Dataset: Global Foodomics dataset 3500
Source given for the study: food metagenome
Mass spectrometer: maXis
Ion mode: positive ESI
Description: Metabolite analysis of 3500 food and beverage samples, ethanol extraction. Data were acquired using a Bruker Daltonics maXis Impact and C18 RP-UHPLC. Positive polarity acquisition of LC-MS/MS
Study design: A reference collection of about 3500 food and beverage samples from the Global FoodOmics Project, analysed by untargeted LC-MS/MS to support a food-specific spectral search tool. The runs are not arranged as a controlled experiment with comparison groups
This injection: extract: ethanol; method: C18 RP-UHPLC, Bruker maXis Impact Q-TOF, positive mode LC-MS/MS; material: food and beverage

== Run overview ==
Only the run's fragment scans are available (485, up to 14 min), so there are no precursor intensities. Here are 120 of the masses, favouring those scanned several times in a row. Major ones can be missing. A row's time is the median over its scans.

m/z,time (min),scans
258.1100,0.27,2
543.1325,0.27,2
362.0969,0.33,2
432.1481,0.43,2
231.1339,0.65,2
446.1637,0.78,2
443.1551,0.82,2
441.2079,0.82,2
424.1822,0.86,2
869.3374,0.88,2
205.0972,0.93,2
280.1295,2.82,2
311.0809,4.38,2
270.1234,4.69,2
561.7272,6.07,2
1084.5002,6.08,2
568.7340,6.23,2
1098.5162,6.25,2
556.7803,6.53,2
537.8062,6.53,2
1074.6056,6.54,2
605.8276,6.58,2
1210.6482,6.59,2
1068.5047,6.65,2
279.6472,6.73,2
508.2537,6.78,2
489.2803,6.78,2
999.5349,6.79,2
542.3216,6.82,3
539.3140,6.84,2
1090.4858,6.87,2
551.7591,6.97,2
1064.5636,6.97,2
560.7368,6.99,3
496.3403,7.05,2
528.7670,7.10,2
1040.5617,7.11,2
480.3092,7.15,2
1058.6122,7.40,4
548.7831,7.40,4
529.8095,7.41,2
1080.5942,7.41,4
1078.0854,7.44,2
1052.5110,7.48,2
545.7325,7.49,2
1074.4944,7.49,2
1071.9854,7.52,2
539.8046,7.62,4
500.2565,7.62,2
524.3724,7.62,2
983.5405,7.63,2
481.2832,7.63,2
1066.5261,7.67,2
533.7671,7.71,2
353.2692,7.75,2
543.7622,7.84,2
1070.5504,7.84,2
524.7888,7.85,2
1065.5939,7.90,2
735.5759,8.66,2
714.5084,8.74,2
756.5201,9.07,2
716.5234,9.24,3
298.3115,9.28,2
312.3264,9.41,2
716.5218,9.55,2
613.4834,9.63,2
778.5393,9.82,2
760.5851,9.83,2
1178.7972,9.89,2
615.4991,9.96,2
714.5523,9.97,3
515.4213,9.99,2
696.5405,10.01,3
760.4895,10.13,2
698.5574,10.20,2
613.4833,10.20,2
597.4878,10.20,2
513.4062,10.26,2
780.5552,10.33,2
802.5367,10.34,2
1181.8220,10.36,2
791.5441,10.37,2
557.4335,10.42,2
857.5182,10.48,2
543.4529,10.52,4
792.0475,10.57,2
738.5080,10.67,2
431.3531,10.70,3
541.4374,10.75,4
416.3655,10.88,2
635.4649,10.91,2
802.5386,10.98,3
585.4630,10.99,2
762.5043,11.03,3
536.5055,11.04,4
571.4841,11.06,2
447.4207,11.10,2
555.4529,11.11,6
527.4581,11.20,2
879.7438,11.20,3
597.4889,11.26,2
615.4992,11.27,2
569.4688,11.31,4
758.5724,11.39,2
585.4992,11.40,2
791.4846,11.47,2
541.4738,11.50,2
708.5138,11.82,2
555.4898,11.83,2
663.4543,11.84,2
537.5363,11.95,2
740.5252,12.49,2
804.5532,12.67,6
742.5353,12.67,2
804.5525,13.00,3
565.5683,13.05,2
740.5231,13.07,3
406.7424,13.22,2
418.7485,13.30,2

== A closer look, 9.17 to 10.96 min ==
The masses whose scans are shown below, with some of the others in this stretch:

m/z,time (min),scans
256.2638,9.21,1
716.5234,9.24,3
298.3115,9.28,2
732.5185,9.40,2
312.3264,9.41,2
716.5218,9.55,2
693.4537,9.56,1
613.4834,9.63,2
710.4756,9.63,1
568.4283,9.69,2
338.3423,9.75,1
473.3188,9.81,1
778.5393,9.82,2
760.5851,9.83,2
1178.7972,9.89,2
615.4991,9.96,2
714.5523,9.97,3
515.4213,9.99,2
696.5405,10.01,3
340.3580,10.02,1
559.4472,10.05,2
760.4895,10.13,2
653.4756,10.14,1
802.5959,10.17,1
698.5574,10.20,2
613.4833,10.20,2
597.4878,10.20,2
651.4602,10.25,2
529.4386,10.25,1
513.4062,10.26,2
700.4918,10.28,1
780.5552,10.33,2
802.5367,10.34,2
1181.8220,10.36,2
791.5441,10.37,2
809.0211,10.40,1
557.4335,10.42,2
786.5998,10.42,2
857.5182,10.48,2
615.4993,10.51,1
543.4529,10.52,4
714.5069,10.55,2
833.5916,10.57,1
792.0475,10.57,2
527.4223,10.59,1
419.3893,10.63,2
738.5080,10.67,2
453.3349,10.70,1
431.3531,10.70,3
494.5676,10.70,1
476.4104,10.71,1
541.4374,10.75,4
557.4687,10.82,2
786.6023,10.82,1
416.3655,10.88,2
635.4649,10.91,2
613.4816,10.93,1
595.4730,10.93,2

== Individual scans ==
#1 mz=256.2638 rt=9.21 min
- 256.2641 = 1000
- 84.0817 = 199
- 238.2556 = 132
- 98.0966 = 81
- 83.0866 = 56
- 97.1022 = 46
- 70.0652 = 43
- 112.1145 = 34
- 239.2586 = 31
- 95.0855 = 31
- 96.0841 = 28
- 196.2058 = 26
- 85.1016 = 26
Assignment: Likely formula C16H33NO ([M+H]+, ion C16H34NO+). A better scan would help confirm this.
Annotated peaks: 70.0652 = C4H8N+ | 83.0866 = C6H11+ | 84.0817 = C5H10N+ | 85.1016 = C6H13+ | 95.0855 = C7H11+ | 97.1022 = C7H13+ | 98.0966 = C6H12N+ | 196.2058 = C13H26N+ | 256.2641 = C16H34NO+ precursor

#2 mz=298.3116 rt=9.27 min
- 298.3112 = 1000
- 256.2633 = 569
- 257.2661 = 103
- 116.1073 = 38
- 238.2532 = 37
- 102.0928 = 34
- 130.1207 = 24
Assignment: Likely formula C19H39NO ([M+H]+, ion C19H40NO+).
Annotated peaks: 116.1073 = C6H14NO+ | 238.2532 = C16H32N+ | 256.2633 = C16H34NO+ | 298.3112 = C19H40NO+ precursor

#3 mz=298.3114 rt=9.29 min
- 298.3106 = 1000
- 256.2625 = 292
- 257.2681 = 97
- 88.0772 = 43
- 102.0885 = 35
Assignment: Tentative composition C19H40NO+. A better scan would help confirm this.

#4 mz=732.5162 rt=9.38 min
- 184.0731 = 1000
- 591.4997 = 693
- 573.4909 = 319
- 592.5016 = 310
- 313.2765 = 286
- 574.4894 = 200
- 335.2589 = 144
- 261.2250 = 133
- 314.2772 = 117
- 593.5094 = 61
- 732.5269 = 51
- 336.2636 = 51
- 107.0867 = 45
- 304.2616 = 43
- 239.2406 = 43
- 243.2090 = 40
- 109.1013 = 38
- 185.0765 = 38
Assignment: The ion is C39H75NO9P+. Class: Glycerophospholipids.
Annotated peaks: 184.0731 = C5H15NO4P+ | 313.2765 = C22H35N+• | 335.2589 = C21H35O3+ | 591.4997 = C37H67O5+ | 732.5269 = C39H75NO9P+ precursor

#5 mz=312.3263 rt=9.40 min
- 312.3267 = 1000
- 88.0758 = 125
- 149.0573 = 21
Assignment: The ion is C20H42NO+.
Annotated peaks: 88.0758 = C4H10NO+ | 312.3267 = C20H42NO+ precursor

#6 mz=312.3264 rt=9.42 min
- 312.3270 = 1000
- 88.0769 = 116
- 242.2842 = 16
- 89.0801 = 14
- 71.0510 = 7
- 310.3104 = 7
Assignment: The ion is C20H42NO+. A better scan would help confirm this.

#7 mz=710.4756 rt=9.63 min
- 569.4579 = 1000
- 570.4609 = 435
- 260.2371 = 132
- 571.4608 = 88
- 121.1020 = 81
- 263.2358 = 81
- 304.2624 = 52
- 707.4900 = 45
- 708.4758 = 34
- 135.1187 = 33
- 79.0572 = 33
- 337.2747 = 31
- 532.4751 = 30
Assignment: Fragments are those of a phosphatidylethanolamine. Mass fits PE 34:5, C39H68NO8P, as [M+H]+.
Annotated peaks: 121.1020 = C9H13+ | 260.2371 = C18H30N+ | 569.4579 = C37H61O4+

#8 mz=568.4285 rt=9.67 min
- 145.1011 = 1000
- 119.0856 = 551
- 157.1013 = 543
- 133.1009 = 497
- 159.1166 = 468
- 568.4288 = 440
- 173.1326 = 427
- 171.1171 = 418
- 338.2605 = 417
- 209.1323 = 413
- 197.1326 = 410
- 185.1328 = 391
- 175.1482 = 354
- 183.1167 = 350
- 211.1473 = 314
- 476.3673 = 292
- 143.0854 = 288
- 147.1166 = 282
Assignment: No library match. Candidate ion formulas, none certain: C36H59NO2P+, score 0.18. Fragments with one fitting formula: 173.1326 C13H17+, 171.1171 C13H15+, 159.1166 C12H15+, 157.1013 C12H13+, 147.1166 C11H15+, 145.1011 C11H13+, 143.0854 C11H11+, 133.1009 C10H13+, 119.0856 C9H11+.

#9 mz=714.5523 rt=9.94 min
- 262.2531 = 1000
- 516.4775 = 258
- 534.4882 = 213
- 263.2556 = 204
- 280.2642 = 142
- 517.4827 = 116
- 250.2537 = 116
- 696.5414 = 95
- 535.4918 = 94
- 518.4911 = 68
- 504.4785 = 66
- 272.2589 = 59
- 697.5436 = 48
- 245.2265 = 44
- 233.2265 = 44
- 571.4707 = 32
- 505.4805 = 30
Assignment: A weak lead: HexCer 34:2;O3, C40H75NO9, [M+H]+.
Annotated peaks: 233.2265 = C17H29+ | 245.2265 = C18H29+ | 250.2537 = C17H32N+ | 262.2531 = C18H32N+ | 272.2589 = C16H34NO2+ | 280.2642 = C18H34NO+ | 504.4785 = C33H62NO2+ | 516.4775 = C34H62NO2+ | 534.4882 = C34H64NO3+ | 696.5414 = C40H74NO8+

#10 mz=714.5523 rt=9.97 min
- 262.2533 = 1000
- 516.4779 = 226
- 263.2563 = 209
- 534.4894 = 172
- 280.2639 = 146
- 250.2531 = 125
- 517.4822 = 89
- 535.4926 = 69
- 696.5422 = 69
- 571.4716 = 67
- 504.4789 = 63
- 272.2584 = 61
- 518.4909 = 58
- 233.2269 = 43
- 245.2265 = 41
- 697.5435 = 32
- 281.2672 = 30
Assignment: A weak lead: HexCer 34:2;O3, C40H75NO9, [M+H]+.
Annotated peaks: 233.2269 = C17H29+ | 245.2265 = C18H29+ | 250.2531 = C17H32N+ | 262.2533 = C18H32N+ | 272.2584 = C16H34NO2+ | 280.2639 = C18H34NO+ | 504.4789 = C33H62NO2+ | 516.4779 = C34H62NO2+ | 534.4894 = C34H64NO3+ | 571.4716 = C37H63O4+ | 696.5422 = C40H74NO8+

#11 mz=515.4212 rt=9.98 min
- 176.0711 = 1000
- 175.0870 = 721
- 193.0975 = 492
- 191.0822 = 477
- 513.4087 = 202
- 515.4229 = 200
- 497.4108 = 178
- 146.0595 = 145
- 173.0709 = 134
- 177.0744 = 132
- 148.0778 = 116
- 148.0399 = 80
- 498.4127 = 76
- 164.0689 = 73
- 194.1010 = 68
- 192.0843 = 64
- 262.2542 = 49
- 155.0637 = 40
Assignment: Likely formula C32H54N2O3 ([M+H]+, ion C32H55N2O3+).
Candidates for C32H54N2O3 [M+H]+, with the chance of each: CCCCCCCCCCCCCCCCCCCCCC(=O)NCCc1c[nH]c2ccc(O)c(O)c12 (in silico) 0.09 | CCCCCCCCCCCCCCCCCCCCCC(=O)NCCc1c[nH]c2cc(O)c(O)cc12 (in silico) 0.04 | CCCCCCCCCCCCCCCCCCCCCC(=O)NCCC1C(=O)Nc2ccc(O)cc21 (in silico) 0.03 | CCCCCCCCCCCCCCCCCCCCCC(=O)NCCc1c[nH]c2c(O)cc(O)cc12 (in silico) 0.03 | none of these 0.81
Annotated peaks: 146.0595 = C9H8NO+ | 148.0399 = C8H6NO2+ | 173.0709 = C10H9N2O+ | 175.0870 = C10H11N2O+ | 176.0711 = C10H10NO2+ | 191.0822 = C10H11N2O2+ | 193.0975 = C10H13N2O2+ | 262.2542 = C18H32N+ | 497.4108 = C32H53N2O2+ | 515.4229 = C32H55N2O3+ precursor

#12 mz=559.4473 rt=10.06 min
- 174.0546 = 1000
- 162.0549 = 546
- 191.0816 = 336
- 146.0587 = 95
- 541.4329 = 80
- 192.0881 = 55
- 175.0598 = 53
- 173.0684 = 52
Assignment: Likely formula C34H58N2O4 ([M+H]+, ion C34H59N2O4+).
Candidates for C34H58N2O4 [M+H]+, with the chance of each: CCCCCCCCCCCCCCCCCCCCCCCC(=O)NCCC1(O)C(=O)Nc2ccc(O)cc21 (in silico) 0.17 | none of these 0.83
Annotated peaks: 162.0549 = C9H8NO2+ | 174.0546 = C10H8NO2+ | 191.0816 = C10H11N2O2+

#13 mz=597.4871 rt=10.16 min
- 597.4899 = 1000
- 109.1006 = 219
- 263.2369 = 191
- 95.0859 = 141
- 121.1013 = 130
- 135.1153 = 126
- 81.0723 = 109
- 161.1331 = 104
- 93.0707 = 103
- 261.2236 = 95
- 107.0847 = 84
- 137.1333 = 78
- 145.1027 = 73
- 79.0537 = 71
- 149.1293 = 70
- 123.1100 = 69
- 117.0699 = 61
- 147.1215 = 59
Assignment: Tentative composition C39H65O4+.
Annotated peaks: 79.0537 = C6H7+ | 93.0707 = C7H9+ | 95.0859 = C7H11+ | 107.0847 = C8H11+ | 109.1006 = C8H13+ | 117.0699 = C9H9+ | 121.1013 = C9H13+ | 137.1333 = C10H17+ | 161.1331 = C12H17+ | 263.2369 = C18H31O+ | 597.4899 = C39H65O4+ precursor

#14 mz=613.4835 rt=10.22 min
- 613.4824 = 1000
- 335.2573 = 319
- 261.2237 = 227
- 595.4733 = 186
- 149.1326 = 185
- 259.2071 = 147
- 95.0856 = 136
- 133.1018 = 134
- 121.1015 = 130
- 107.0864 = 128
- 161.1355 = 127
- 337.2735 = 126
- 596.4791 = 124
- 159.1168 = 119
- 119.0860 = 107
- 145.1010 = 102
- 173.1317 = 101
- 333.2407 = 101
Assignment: The ion is C39H65O5+. Class: Glycerolipids.
Annotated peaks: 95.0856 = C7H11+ | 107.0864 = C8H11+ | 119.0860 = C9H11+ | 121.1015 = C9H13+ | 133.1018 = C10H13+ | 145.1010 = C11H13+ | 149.1326 = C11H17+ | 159.1168 = C12H15+ | 337.2735 = C21H37O3+ | 595.4733 = C39H63O4+ | 596.4791 = C39H64O4+• | 613.4824 = C39H65O5+ precursor

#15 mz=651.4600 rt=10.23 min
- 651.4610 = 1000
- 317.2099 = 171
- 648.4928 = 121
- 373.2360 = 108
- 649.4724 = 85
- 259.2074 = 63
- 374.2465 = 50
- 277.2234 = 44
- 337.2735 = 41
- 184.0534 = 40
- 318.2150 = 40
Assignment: Tentative composition C39H64NaO6+. A better scan would help confirm this.

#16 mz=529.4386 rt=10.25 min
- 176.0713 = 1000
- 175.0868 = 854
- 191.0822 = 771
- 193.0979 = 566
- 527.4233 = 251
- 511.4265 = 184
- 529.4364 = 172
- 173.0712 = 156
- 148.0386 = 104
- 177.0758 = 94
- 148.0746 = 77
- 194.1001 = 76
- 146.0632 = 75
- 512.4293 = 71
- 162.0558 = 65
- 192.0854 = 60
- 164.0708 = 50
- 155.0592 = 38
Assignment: Likely formula C33H56N2O3 ([M+H]+, ion C33H57N2O3+). Class: Indoles and derivatives.
Annotated peaks: 148.0386 = C8H6NO2+ | 162.0558 = C9H8NO2+ | 164.0708 = C9H10NO2+ | 173.0712 = C10H9N2O+ | 175.0868 = C10H11N2O+ | 176.0713 = C10H10NO2+ | 191.0822 = C10H11N2O2+ | 193.0979 = C10H13N2O2+ | 511.4265 = C33H55N2O2+ | 529.4364 = C33H57N2O3+ precursor

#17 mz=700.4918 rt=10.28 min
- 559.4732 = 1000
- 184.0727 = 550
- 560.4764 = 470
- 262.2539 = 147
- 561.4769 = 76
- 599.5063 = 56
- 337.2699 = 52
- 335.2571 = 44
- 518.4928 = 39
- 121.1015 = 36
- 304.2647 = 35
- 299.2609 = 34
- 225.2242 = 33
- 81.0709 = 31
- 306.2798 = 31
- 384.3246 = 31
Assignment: The ion is C38H71NO8P+.
Annotated peaks: 184.0727 = C5H15NO4P+ | 262.2539 = C18H32N+ | 559.4732 = C36H63O4+

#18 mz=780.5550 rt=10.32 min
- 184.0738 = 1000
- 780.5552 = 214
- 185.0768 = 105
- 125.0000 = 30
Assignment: [M+H]+ of PC 36:5, C44H78NO8P (rule-based lipid annotation). Sum composition; the individual chains are not resolved.
Annotated peaks: 184.0738 = C5H15NO4P+ | 780.5552 = C44H79NO8P+ precursor

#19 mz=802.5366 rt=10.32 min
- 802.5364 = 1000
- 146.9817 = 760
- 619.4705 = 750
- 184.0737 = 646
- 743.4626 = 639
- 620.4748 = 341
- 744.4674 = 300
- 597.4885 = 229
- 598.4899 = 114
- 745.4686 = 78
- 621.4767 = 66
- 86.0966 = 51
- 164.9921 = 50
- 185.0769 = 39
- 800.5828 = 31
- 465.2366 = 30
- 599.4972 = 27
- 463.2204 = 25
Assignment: Appears at about the same time as scan 18, and together they fit one molecule, C44H78NO8P, as [M+H]+ there and [M+Na]+ here. So this ion is probably C44H78NNaO8P+.
Annotated peaks: 86.0966 = C5H12N+ | 146.9817 = C2H5NaO4P+ | 164.9921 = C2H7NaO5P+ | 597.4885 = C39H65O4+ | 743.4626 = C41H69NaO8P+ | 802.5364 = C44H78NNaO8P+ precursor

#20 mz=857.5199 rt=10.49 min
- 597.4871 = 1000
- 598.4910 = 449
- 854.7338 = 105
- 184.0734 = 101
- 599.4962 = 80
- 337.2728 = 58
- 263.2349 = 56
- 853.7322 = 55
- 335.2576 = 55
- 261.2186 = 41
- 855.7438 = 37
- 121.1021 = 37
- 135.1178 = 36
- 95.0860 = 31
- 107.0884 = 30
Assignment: Likely formula C45H77O13P ([M+H]+, ion C45H78O13P+). Class: Glycerophospholipids.
Annotated peaks: 335.2576 = C21H35O3+

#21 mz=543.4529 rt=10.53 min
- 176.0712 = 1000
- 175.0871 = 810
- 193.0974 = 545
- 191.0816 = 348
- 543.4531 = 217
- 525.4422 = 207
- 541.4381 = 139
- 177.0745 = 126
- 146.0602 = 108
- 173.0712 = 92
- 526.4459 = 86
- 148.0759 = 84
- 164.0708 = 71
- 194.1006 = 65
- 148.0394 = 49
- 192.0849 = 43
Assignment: Likely formula C34H58N2O3 ([M+H]+, ion C34H59N2O3+). Class: Indoles and derivatives.
Candidates for C34H58N2O3 [M+H]+, with the chance of each: n-lignoceroyl-4,5-dihydroxytryptamine, CCCCCCCCCCCCCCCCCCCCCCCC(=O)NCCc1c[nH]c2ccc(O)c(O)c12 0.27 | CCCCCCCCCCCCCCCCCCCCCCCC(=O)NCCc1c[nH]c2cc(O)c(O)cc12 (in silico) 0.06 | CCCCCCCCCCCCCCCCCCCCCCCC(=O)NCCc1c[nH]c2c(O)cc(O)cc12 (in silico) 0.04 | N-[2-(4,5-dihydroxy-1H-indol-2-yl)ethyl]tetracosanamide, CCCCCCCCCCCCCCCCCCCCCCCC(=O)NCCc1cc2c(O)c(O)ccc2[nH]1 0.04 | none of these 0.59
Annotated peaks: 146.0602 = C9H8NO+ | 148.0394 = C8H6NO2+ | 148.0759 = C9H10NO+ | 164.0708 = C9H10NO2+ | 173.0712 = C10H9N2O+ | 175.0871 = C10H11N2O+ | 176.0712 = C10H10NO2+ | 191.0816 = C10H11N2O2+ | 193.0974 = C10H13N2O2+ | 525.4422 = C34H57N2O2+ | 543.4531 = C34H59N2O3+ precursor

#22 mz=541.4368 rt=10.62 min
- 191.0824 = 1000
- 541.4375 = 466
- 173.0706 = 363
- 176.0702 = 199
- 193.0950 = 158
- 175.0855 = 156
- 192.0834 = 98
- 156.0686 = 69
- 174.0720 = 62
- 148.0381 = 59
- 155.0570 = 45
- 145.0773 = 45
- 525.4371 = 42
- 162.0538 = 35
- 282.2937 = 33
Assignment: Likely formula C34H56N2O3 ([M+H]+, ion C34H57N2O3+). Class: Indoles and derivatives. A better scan would help confirm this.
Candidates for C34H56N2O3 [M+H]+, with the chance of each: CCCCCCCCCCCCCCCCCCCCCC(=O)NCCc1c[nH]c2ccc(OC(C)=O)cc12 (in silico) 0.18 | none of these 0.82
Annotated peaks: 173.0706 = C10H9N2O+ | 176.0702 = C10H10NO2+ | 191.0824 = C10H11N2O2+ | 541.4375 = C34H57N2O3+ precursor

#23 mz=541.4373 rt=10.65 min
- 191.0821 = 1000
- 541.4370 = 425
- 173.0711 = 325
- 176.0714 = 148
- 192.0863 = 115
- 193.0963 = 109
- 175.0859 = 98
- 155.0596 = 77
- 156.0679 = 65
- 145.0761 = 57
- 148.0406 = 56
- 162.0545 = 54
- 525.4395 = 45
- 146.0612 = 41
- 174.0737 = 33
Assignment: Likely formula C34H56N2O3 ([M+H]+, ion C34H57N2O3+). Class: Indoles and derivatives. A better scan would help confirm this.
Candidates for C34H56N2O3 [M+H]+, with the chance of each: CCCCCCCCCCCCCCCCCCCCCC(=O)NCCc1c[nH]c2ccc(OC(C)=O)cc12 (in silico) 0.16 | none of these 0.84
Annotated peaks: 145.0761 = C9H9N2+ | 146.0612 = C9H8NO+ | 155.0596 = C10H7N2+ | 162.0545 = C9H8NO2+ | 173.0711 = C10H9N2O+ | 175.0859 = C10H11N2O+ | 176.0714 = C10H10NO2+ | 191.0821 = C10H11N2O2+ | 541.4370 = C34H57N2O3+ precursor

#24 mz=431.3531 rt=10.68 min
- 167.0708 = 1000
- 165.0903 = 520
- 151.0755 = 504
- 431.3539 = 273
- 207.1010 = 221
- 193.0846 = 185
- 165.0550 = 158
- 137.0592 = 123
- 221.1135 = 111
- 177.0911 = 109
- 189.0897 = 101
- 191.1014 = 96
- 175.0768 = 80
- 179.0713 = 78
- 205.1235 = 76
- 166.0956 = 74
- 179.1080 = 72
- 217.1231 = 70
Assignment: Likely formula C28H46O3 ([M+H]+, ion C28H47O3+).
Candidates for C28H46O3 [M+H]+, with the chance of each: CC1=C(C)C2=C(CCC(C)(CCCC(C)CCCC(C)CCCC(C)C)O2)C(=O)C1=O 0.11 | CC(=CCC1=C(O)C(C)=C(C)C(=O)C1=O)CCCC(C)CCCC(C)CCCC(C)C 0.06 | Cc1c(O)cc2c(c1C)OC(C)(CCCC(C)CCCC(C)CCCC(C)C)CC2=O 0.05 | Cc1c(O)cc2c(c1C=O)OC(C)(CCCC(C)CCCC(C)CCCC(C)C)CC2 0.03 | none of these 0.75
Annotated peaks: 137.0592 = C8H9O2+ | 151.0755 = C9H11O2+ | 165.0550 = C9H9O3+ | 165.0903 = C10H13O2+ | 167.0708 = C9H11O3+ | 177.0911 = C11H13O2+ | 179.0713 = C10H11O3+ | 205.1235 = C13H17O2+ | 207.1010 = C12H15O3+ | 217.1231 = C14H17O2+ | 431.3539 = C28H47O3+ precursor

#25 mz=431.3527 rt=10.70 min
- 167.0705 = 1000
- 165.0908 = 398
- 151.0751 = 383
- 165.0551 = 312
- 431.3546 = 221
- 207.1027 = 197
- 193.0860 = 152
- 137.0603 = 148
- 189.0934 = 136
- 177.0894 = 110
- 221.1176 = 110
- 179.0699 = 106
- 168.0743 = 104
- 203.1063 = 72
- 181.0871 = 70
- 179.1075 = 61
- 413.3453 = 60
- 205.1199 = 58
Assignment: Tentative composition C28H47O3+.
Annotated peaks: 137.0603 = C8H9O2+ | 151.0751 = C9H11O2+ | 165.0551 = C9H9O3+ | 165.0908 = C10H13O2+ | 167.0705 = C9H11O3+ | 179.0699 = C10H11O3+ | 179.1075 = C11H15O2+ | 181.0871 = C10H13O3+ | 193.0860 = C11H13O3+ | 203.1063 = C13H15O2+ | 207.1027 = C12H15O3+ | 221.1176 = C13H17O3+ | 431.3546 = C28H47O3+ precursor

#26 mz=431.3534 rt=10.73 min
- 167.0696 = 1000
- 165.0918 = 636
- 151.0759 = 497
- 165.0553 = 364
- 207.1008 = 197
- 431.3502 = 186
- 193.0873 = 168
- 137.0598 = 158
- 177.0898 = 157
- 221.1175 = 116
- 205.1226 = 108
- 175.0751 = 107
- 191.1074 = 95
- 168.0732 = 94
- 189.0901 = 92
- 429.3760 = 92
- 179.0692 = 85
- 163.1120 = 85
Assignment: Likely formula C28H46O3 ([M+H]+, ion C28H47O3+).
Candidates for C28H46O3 [M+H]+, with the chance of each: CC1=C(C)C2=C(CCC(C)(CCCC(C)CCCC(C)CCCC(C)C)O2)C(=O)C1=O 0.11 | CC(=CCC1=C(O)C(C)=C(C)C(=O)C1=O)CCCC(C)CCCC(C)CCCC(C)C 0.06 | Cc1c(O)cc2c(c1C)OC(C)(CCCC(C)CCCC(C)CCCC(C)C)CC2=O 0.05 | Cc1c(O)cc2c(c1C=O)OC(C)(CCCC(C)CCCC(C)CCCC(C)C)CC2 0.03 | none of these 0.75
Annotated peaks: 137.0598 = C8H9O2+ | 151.0759 = C9H11O2+ | 163.1120 = C11H15O+ | 165.0553 = C9H9O3+ | 165.0918 = C10H13O2+ | 167.0696 = C9H11O3+ | 175.0751 = C11H11O2+ | 191.1074 = C12H15O2+ | 205.1226 = C13H17O2+ | 221.1175 = C13H17O3+ | 431.3502 = C28H47O3+ precursor

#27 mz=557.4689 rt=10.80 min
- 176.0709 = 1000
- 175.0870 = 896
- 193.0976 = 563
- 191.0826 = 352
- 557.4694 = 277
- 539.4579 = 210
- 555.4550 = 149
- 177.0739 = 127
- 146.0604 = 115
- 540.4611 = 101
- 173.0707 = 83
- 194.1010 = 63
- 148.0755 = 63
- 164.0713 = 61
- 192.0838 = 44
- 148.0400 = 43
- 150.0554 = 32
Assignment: Likely formula C35H60N2O3 ([M+H]+, ion C35H61N2O3+). Class: Indoles and derivatives.
Candidates for C35H60N2O3 [M+H]+, with the chance of each: n-pentacosanoyl-4,5-dihydroxytryptamine, CCCCCCCCCCCCCCCCCCCCCCCCC(=O)NCCc1c[nH]c2ccc(O)c(O)c12 0.21 | CCCCCCCCCCCCCCCCCCCCCCCCC(=O)NCCc1c[nH]c2cc(O)c(O)cc12 (in silico) 0.04 | N-[2-(4,5-dihydroxy-1H-indol-2-yl)ethyl]pentacosanamide, CCCCCCCCCCCCCCCCCCCCCCCCC(=O)NCCc1cc2c(O)c(O)ccc2[nH]1 0.03 | none of these 0.72
Annotated peaks: 146.0604 = C9H8NO+ | 148.0400 = C8H6NO2+ | 148.0755 = C9H10NO+ | 164.0713 = C9H10NO2+ | 173.0707 = C10H9N2O+ | 175.0870 = C10H11N2O+ | 176.0709 = C10H10NO2+ | 191.0826 = C10H11N2O2+ | 193.0976 = C10H13N2O2+ | 539.4579 = C35H59N2O2+ | 557.4694 = C35H61N2O3+ precursor

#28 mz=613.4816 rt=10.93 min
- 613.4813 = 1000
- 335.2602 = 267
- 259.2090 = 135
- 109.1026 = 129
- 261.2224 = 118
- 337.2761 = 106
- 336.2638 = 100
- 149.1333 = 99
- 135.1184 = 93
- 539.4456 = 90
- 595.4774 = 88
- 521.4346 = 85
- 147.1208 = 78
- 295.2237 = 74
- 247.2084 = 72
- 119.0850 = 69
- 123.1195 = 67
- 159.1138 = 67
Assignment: The ion is C39H65O5+. A better scan would help confirm this.

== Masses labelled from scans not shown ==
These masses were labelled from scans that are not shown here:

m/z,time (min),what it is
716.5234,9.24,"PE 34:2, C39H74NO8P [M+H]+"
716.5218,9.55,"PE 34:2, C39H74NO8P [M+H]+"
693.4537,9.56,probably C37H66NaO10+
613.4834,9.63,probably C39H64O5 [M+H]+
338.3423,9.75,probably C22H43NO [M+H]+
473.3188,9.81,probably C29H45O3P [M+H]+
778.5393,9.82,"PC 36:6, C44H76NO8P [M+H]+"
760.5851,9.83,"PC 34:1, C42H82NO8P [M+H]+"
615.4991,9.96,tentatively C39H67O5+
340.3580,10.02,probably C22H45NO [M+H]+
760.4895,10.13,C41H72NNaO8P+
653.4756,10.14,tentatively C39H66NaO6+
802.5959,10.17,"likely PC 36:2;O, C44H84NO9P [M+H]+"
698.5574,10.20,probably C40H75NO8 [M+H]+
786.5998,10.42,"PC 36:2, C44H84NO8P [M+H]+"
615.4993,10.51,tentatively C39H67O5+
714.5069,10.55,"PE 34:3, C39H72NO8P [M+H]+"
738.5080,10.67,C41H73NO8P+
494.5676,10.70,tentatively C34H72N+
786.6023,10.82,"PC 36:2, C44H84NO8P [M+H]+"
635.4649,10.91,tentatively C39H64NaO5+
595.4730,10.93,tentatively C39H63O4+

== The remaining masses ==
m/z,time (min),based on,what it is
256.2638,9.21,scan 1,probably C16H33NO [M+H]+
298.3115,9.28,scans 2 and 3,probably C19H39NO [M+H]+
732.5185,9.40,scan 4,C39H75NO9P+
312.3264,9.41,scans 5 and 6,C20H42NO+
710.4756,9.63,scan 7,"PE 34:5, C39H68NO8P [M+H]+"
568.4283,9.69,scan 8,unassigned
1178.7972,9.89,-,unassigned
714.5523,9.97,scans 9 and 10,"tentatively HexCer 34:2;O3, C40H75NO9 [M+H]+"
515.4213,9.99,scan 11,probably C32H54N2O3 [M+H]+
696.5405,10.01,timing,probably [M+H-H2O]+ of the molecule that gives 714.5523 (tentatively HexCer 34:2;O3)
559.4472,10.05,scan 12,probably C34H58N2O4 [M+H]+
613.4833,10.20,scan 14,C39H65O5+
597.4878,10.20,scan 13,tentatively C39H65O4+
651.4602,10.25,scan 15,tentatively C39H64NaO6+
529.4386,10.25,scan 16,probably C33H56N2O3 [M+H]+
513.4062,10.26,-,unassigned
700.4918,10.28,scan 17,C38H71NO8P+
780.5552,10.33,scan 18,"PC 36:5, C44H78NO8P [M+H]+"
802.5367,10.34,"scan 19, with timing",probably [M+Na]+ of the molecule that gives 780.5552 (PC 36:5)
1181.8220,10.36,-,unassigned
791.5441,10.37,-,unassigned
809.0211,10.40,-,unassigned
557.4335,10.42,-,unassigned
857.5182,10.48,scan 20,probably C45H77O13P [M+H]+
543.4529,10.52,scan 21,probably C34H58N2O3 [M+H]+
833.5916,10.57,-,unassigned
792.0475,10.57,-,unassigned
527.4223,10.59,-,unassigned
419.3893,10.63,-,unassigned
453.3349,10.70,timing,probably [M+Na]+ of the molecule that gives 431.3531 (C28H46O3)
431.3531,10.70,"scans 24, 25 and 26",probably C28H46O3 [M+H]+
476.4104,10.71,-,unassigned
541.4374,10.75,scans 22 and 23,probably C34H56N2O3 [M+H]+
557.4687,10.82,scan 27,probably C35H60N2O3 [M+H]+
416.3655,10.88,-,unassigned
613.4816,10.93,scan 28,probably C39H65O5+

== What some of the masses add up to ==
- At 9.97 min, 2 masses probably come from one molecule, tentatively HexCer 34:2;O3 (C40H75NO9): 714.5523 [M+H]+ and 696.5405 [M+H-H2O]+.
- At 10.33 min, 2 masses probably come from one molecule, PC 36:5 (C44H78NO8P): 780.5552 [M+H]+ and 802.5367 [M+Na]+.
- At 10.70 min, 2 masses probably come from one molecule, C28H46O3: 431.3531 [M+H]+ and 453.3349 [M+Na]+.